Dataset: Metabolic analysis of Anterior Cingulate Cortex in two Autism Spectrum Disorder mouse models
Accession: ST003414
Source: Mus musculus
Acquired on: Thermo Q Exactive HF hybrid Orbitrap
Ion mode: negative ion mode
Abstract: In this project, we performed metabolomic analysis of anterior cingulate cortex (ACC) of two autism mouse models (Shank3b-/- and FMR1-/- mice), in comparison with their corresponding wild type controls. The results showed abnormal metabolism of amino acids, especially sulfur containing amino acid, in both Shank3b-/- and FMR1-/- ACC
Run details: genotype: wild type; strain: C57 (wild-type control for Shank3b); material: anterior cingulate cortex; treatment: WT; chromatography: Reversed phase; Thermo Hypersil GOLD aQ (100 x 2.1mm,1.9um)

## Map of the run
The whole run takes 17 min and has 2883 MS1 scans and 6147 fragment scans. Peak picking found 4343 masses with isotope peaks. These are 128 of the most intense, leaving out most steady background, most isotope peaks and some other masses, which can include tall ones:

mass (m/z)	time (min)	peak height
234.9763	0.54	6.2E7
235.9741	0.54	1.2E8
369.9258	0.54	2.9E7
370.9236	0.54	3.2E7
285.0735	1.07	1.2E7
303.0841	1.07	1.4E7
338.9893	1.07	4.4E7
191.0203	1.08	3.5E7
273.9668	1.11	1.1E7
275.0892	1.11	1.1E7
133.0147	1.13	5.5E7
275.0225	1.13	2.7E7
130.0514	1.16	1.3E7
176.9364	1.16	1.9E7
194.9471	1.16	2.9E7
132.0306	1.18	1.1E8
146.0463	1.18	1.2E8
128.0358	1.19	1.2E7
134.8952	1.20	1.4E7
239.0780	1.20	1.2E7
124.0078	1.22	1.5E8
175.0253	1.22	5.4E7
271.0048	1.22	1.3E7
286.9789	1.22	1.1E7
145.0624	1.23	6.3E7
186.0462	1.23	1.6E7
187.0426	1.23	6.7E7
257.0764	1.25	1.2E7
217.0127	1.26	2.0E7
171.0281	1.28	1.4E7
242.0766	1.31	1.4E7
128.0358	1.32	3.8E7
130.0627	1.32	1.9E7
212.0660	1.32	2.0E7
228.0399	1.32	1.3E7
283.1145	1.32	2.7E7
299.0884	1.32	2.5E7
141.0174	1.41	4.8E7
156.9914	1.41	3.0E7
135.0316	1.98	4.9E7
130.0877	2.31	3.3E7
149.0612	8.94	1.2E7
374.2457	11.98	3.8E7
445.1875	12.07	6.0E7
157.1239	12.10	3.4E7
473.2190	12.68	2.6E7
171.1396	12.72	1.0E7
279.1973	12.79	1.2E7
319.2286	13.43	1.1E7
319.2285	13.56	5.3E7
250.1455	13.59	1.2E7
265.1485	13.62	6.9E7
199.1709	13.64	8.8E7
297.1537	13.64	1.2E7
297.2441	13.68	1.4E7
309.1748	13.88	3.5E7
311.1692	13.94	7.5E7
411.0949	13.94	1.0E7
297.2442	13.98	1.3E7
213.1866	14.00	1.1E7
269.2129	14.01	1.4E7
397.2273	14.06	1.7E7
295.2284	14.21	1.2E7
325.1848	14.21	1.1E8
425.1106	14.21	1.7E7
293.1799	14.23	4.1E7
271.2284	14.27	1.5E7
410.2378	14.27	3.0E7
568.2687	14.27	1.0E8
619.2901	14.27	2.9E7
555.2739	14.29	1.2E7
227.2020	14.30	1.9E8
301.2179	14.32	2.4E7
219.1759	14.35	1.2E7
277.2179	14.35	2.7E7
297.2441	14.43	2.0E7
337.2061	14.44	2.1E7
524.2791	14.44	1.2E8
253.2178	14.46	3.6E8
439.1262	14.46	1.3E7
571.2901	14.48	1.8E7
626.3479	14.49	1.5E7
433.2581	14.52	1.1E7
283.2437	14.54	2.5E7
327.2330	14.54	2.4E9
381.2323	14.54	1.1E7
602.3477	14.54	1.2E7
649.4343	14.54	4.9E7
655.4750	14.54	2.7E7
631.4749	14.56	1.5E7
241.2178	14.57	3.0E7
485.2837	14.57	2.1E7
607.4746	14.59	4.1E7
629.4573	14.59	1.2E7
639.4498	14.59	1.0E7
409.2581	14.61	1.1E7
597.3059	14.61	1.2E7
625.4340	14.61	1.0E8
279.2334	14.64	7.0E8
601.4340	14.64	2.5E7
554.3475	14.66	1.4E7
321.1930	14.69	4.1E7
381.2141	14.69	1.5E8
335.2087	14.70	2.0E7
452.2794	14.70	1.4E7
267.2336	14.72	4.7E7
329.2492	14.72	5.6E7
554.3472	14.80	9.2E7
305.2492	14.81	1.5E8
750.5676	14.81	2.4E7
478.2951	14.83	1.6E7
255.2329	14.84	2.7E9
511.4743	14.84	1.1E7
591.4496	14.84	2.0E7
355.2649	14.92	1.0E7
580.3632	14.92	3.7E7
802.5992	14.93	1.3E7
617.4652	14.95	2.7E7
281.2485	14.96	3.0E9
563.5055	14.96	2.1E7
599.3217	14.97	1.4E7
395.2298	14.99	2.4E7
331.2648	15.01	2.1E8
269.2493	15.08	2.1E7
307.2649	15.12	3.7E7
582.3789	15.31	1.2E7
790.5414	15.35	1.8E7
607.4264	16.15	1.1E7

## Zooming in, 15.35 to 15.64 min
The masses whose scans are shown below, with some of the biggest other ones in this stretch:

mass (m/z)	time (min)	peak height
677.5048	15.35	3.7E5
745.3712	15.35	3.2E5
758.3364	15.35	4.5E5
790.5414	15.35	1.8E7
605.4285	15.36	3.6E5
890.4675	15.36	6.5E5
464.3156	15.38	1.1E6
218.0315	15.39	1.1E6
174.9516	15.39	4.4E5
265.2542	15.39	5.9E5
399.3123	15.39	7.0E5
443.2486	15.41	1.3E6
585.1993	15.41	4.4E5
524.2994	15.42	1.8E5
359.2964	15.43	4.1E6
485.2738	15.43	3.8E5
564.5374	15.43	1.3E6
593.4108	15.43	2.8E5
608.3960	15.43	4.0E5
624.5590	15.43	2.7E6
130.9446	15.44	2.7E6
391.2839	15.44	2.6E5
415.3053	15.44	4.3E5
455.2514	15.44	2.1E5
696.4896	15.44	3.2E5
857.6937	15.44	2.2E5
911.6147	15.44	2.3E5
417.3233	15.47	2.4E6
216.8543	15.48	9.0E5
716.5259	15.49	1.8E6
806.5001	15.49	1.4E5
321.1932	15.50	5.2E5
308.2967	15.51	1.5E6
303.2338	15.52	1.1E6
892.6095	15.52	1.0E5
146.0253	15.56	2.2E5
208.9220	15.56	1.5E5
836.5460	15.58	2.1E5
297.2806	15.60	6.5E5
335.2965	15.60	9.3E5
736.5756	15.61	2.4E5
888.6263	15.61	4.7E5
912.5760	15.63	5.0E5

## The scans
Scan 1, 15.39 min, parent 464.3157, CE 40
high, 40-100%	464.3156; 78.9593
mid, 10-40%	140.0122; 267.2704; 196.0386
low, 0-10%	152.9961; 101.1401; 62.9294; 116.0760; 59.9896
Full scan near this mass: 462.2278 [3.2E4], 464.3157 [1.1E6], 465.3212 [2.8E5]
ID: Composition C23H47NO6P-; not identified further. Confidence 1.00. Likely class: Glycerophospholipids.
Peaks: 78.9593 O3P-; 140.0122 C2H7NO4P-; 152.9961 C3H6O5P-; 196.0386 C5H11NO5P-; 267.2704 C18H35O- (C5H12NO5P lost); 464.3156 precursor

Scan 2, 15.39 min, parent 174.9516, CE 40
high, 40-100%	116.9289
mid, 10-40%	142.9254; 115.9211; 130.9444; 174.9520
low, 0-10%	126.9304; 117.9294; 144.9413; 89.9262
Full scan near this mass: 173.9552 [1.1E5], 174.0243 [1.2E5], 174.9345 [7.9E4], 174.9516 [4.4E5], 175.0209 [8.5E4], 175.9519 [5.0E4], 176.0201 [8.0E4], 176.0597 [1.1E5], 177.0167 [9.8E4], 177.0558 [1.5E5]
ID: Reads as inorganic or metal-containing ion. Confidence 0.80.

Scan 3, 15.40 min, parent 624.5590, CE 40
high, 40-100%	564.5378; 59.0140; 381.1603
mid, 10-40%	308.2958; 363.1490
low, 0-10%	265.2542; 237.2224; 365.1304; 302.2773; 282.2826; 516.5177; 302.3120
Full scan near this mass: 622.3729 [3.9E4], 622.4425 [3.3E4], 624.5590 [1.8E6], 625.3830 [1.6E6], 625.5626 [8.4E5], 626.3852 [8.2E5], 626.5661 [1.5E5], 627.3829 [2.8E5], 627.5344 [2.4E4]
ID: Composition C38H74NO5-; not identified further. Confidence 1.00. Likely class: Sphingolipids.
Peaks: 59.0140 C2H3O2-; 237.2224 C16H29O-; 265.2542 C18H33O-; 564.5378 C36H70NO3- (C2H4O2 lost)

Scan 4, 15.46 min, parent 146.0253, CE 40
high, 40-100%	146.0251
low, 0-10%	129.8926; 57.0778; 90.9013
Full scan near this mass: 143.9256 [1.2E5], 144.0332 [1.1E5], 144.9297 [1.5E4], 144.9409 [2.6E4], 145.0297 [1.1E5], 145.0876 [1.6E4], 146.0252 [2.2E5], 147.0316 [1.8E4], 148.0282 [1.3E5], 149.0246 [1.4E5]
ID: Likely formula C8H5NO2 ([M-H]-, ion C8H4NO2-).

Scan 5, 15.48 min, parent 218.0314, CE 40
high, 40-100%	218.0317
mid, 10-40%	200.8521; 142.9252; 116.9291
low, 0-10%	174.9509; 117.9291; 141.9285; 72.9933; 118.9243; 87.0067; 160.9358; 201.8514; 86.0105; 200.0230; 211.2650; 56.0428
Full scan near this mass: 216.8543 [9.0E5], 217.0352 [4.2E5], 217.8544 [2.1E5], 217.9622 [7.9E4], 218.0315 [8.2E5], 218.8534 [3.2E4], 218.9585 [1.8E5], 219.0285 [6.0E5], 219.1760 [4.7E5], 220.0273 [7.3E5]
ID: Reads as inorganic or metal-containing ion. Confidence 0.80.

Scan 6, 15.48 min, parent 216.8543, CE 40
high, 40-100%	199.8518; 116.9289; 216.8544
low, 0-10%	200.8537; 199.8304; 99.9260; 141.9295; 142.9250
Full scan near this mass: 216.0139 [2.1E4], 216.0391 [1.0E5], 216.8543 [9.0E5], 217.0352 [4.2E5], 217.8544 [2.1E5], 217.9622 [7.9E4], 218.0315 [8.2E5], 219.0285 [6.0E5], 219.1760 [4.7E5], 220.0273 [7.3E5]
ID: Reads as inorganic or metal-containing ion. Confidence 0.80.

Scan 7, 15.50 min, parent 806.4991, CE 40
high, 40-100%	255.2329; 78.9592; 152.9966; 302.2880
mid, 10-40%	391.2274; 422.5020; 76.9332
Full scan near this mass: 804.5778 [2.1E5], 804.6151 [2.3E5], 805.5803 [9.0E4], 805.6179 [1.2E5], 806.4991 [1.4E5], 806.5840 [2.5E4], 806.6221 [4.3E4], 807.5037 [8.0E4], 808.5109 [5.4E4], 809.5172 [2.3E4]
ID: [M-H]- of PS 38:6, C44H74NO10P. Confidence 0.92.
Peaks: 78.9592 O3P-; 152.9966 C3H6O5P-; 255.2329 C16H31O2-; 391.2274 C19H36O6P-

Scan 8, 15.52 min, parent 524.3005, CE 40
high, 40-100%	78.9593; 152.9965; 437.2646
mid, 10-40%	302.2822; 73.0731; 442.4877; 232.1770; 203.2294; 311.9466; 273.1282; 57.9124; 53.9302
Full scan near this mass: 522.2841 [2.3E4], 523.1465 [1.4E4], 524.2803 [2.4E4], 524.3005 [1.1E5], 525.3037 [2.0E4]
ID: Composition C24H47NO9P-; not identified further.

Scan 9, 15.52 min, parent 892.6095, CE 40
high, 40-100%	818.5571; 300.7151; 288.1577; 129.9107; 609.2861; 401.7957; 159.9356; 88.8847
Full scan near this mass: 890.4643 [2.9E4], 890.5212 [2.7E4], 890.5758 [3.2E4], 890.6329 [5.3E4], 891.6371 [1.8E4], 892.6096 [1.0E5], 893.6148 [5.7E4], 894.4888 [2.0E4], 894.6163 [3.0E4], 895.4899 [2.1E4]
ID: Ion formula probably C50H87NO10P-. Much of the strong signal is not assigned to this ion.

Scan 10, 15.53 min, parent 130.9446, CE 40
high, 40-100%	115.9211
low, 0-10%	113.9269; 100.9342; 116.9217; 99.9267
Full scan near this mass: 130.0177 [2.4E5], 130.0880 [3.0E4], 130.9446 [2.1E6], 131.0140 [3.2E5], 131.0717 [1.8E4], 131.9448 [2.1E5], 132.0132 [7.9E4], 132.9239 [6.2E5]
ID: Reads as inorganic or metal-containing ion. Confidence 0.80.

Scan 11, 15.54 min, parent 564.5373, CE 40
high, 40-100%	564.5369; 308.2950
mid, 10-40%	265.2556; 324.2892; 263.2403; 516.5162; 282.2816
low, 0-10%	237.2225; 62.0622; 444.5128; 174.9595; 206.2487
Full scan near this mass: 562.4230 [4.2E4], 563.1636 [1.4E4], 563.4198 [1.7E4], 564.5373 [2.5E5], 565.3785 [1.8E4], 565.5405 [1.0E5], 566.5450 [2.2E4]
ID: Comes out with scan 3, whose fragments include this mass, so it may be a piece broken off in the ion source. From this scan alone: Composition C36H70NO3-; not identified further. This scan alone may not settle the call.

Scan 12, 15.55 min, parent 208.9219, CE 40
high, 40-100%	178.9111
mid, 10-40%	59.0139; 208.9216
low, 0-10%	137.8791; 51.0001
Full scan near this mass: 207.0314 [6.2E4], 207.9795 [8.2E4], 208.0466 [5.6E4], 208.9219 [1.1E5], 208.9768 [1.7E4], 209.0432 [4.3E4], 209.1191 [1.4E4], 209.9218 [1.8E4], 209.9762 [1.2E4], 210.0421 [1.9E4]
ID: Reads as inorganic or metal-containing ion. Confidence 0.65.

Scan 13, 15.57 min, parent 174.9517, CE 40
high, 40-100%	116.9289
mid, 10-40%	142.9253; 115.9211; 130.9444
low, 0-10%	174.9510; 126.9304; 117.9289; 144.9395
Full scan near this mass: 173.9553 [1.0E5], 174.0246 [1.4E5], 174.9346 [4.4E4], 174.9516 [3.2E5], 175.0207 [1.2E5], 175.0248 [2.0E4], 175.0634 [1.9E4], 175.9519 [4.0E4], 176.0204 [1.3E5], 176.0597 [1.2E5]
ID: Reads as inorganic or metal-containing ion. Confidence 0.80.

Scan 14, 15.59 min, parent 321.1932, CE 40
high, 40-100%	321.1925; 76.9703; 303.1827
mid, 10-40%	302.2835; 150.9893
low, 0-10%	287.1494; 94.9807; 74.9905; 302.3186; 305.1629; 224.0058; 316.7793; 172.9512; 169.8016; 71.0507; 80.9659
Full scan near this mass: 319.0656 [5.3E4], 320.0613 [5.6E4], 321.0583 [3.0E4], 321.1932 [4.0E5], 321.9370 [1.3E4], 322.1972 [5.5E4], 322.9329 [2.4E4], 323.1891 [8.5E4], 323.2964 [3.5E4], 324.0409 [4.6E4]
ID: Neutral losses: H2O to 303.1827. No formula scored well. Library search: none.

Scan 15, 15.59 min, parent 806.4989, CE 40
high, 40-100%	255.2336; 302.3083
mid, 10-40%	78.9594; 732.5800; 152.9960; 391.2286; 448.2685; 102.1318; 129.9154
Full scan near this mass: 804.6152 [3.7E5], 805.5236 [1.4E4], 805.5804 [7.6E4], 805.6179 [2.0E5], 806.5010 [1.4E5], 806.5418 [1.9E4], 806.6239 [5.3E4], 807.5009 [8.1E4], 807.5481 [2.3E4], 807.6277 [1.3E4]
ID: Probably PS 38:6, C44H74NO10P, as [M-H]-. Confidence 0.89.
Peaks: 78.9594 O3P-; 152.9960 C3H6O5P-; 255.2336 C16H31O2-; 302.3083 C18H40NO2-; 391.2286 C26H31O3-; 448.2685 C18H43NO9P-

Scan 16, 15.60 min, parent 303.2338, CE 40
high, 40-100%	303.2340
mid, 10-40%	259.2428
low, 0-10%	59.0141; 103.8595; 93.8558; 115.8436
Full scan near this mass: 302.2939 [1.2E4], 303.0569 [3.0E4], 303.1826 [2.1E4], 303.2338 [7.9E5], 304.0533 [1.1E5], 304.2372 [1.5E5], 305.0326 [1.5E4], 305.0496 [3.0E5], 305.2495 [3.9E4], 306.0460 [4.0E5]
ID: Composition C20H31O2-; not identified further. May be an in-source fragment.

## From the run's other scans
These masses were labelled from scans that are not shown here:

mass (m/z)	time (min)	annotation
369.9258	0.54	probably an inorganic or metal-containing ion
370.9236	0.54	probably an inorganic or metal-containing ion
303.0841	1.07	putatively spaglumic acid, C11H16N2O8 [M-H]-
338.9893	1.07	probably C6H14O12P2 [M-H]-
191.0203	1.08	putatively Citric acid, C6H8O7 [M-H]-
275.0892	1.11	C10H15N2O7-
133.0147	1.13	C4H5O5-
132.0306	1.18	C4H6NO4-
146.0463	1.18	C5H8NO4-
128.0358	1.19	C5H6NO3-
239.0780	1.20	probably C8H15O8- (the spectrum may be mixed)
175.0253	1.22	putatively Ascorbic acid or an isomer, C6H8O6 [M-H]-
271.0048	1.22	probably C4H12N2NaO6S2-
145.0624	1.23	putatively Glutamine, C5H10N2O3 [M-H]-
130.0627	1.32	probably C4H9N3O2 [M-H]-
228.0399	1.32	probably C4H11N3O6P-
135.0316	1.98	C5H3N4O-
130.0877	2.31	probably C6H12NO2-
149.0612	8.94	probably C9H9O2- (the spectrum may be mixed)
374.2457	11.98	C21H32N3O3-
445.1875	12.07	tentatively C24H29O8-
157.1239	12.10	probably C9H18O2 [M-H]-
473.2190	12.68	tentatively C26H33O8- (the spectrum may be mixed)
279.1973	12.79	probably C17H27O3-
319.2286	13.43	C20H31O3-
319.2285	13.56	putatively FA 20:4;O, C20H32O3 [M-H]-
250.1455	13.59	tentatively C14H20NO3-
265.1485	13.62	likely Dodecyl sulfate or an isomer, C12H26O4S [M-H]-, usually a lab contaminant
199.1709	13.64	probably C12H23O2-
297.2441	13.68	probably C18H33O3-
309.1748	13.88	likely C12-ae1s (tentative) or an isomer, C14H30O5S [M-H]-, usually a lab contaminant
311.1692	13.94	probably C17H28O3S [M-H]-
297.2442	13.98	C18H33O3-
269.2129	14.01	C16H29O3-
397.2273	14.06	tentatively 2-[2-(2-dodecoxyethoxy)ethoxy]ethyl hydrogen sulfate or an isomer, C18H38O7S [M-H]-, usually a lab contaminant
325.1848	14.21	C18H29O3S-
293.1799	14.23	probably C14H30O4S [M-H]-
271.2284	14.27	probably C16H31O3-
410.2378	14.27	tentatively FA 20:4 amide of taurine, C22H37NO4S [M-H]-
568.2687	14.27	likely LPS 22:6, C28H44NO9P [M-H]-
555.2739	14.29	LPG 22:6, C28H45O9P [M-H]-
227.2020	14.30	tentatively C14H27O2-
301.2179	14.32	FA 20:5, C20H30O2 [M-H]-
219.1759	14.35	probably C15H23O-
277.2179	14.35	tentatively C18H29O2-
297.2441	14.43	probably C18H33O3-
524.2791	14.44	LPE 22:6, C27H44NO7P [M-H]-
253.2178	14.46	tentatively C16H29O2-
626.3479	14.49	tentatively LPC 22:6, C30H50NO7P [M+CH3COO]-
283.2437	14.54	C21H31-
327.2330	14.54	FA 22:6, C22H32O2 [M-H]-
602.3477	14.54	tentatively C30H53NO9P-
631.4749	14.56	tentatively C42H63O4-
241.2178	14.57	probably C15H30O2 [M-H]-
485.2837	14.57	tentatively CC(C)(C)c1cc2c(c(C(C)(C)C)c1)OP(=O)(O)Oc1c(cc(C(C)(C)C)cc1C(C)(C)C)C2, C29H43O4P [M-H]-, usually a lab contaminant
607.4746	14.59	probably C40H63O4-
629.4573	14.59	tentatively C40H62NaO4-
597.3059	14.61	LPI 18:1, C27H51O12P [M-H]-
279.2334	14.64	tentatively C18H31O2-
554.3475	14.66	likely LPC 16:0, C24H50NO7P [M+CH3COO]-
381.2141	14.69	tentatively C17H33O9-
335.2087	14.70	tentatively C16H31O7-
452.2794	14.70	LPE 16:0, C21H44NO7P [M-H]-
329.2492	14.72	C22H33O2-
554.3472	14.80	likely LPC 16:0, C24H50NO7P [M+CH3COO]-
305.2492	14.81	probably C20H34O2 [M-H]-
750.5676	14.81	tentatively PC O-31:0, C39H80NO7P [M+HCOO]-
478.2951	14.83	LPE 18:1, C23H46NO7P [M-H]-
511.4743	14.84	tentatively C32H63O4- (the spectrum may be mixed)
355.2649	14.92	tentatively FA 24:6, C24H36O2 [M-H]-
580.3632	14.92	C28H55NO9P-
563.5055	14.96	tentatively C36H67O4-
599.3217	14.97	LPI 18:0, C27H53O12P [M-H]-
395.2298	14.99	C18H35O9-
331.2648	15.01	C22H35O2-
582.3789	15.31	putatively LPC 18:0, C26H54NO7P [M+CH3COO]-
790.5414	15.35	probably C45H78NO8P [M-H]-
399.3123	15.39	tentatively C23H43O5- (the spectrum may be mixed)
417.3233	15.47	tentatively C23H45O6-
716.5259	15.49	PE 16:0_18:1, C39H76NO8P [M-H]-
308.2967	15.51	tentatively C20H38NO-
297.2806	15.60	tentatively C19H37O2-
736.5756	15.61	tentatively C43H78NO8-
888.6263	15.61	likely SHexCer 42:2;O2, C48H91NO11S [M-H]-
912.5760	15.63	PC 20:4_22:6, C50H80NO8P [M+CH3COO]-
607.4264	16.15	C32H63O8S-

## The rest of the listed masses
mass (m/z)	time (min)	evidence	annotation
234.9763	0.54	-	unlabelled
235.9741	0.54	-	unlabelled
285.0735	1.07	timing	probably [M-H-H2O]- of the molecule that gives 303.0841 (putatively spaglumic acid)
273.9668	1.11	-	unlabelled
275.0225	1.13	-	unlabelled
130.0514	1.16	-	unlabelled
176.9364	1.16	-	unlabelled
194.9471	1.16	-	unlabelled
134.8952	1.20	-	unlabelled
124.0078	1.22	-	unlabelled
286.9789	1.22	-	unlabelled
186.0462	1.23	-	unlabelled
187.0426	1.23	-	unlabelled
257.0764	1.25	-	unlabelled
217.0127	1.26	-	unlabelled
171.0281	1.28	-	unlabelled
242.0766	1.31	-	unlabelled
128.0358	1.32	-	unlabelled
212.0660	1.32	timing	probably [M-H+CH3COONa]- of the molecule that gives 130.0627 (C4H9N3O2)
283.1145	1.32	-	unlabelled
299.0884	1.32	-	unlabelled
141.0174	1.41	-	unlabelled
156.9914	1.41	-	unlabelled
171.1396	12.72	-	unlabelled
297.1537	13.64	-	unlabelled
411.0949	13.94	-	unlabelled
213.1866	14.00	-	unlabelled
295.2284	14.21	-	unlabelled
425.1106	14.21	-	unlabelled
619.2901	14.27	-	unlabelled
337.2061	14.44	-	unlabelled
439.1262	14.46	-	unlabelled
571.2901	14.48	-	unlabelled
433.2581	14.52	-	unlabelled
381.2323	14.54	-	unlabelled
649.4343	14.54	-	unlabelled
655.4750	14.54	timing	probably [2M-H]- of the molecule that gives 327.2330 (FA 22:6)
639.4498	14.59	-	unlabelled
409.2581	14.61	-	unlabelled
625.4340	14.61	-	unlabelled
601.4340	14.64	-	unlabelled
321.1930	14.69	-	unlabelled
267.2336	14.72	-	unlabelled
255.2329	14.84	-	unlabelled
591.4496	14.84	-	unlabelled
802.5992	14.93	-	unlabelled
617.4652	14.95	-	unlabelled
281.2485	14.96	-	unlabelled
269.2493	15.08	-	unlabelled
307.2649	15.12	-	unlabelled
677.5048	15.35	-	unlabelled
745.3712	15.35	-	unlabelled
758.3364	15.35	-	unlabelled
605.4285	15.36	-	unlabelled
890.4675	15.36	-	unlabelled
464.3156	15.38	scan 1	C23H47NO6P-
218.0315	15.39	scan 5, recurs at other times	probably an inorganic or metal-containing ion (perhaps background, or a peak's tail)
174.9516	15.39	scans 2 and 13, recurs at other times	probably an inorganic or metal-containing ion (perhaps background, or a peak's tail)
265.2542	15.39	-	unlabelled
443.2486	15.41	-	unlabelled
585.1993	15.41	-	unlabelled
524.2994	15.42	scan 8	probably C24H47NO9P-
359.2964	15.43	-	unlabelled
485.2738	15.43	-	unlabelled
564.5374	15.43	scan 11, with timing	C36H70NO3-, probably an in-source fragment of the molecule that gives 624.5590 (C38H74NO5-)
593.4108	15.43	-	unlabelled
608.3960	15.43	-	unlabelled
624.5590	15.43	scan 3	C38H74NO5-
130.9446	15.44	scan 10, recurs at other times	probably an inorganic or metal-containing ion (perhaps background, or a peak's tail)
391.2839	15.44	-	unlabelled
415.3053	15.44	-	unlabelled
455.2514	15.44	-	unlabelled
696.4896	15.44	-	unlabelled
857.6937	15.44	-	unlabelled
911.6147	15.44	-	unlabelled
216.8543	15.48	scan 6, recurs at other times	probably an inorganic or metal-containing ion (perhaps background, or a peak's tail)
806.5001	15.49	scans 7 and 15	PS 38:6, C44H74NO10P [M-H]-
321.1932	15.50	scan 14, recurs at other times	unlabelled (perhaps background, or a peak's tail)
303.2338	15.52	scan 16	probably C20H31O2-
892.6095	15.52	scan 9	tentatively C50H87NO10P- (the spectrum may be mixed)
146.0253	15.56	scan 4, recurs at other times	probably C8H5NO2 [M-H]- (perhaps background, or a peak's tail)
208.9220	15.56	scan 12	probably an inorganic or metal-containing ion
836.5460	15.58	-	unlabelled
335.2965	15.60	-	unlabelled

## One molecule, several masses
- At 1.07 min, 2 masses probably come from one molecule, putatively spaglumic acid (C11H16N2O8): 303.0841 [M-H]- and 285.0735 [M-H-H2O]-.
- At 1.32 min, 2 masses probably come from one molecule, C4H9N3O2: 130.0627 [M-H]- and 212.0660 [M-H+CH3COONa]-.
- At 14.54 min, 2 masses probably come from one molecule, FA 22:6 (C22H32O2): 327.2330 [M-H]- and 655.4750 [2M-H]-.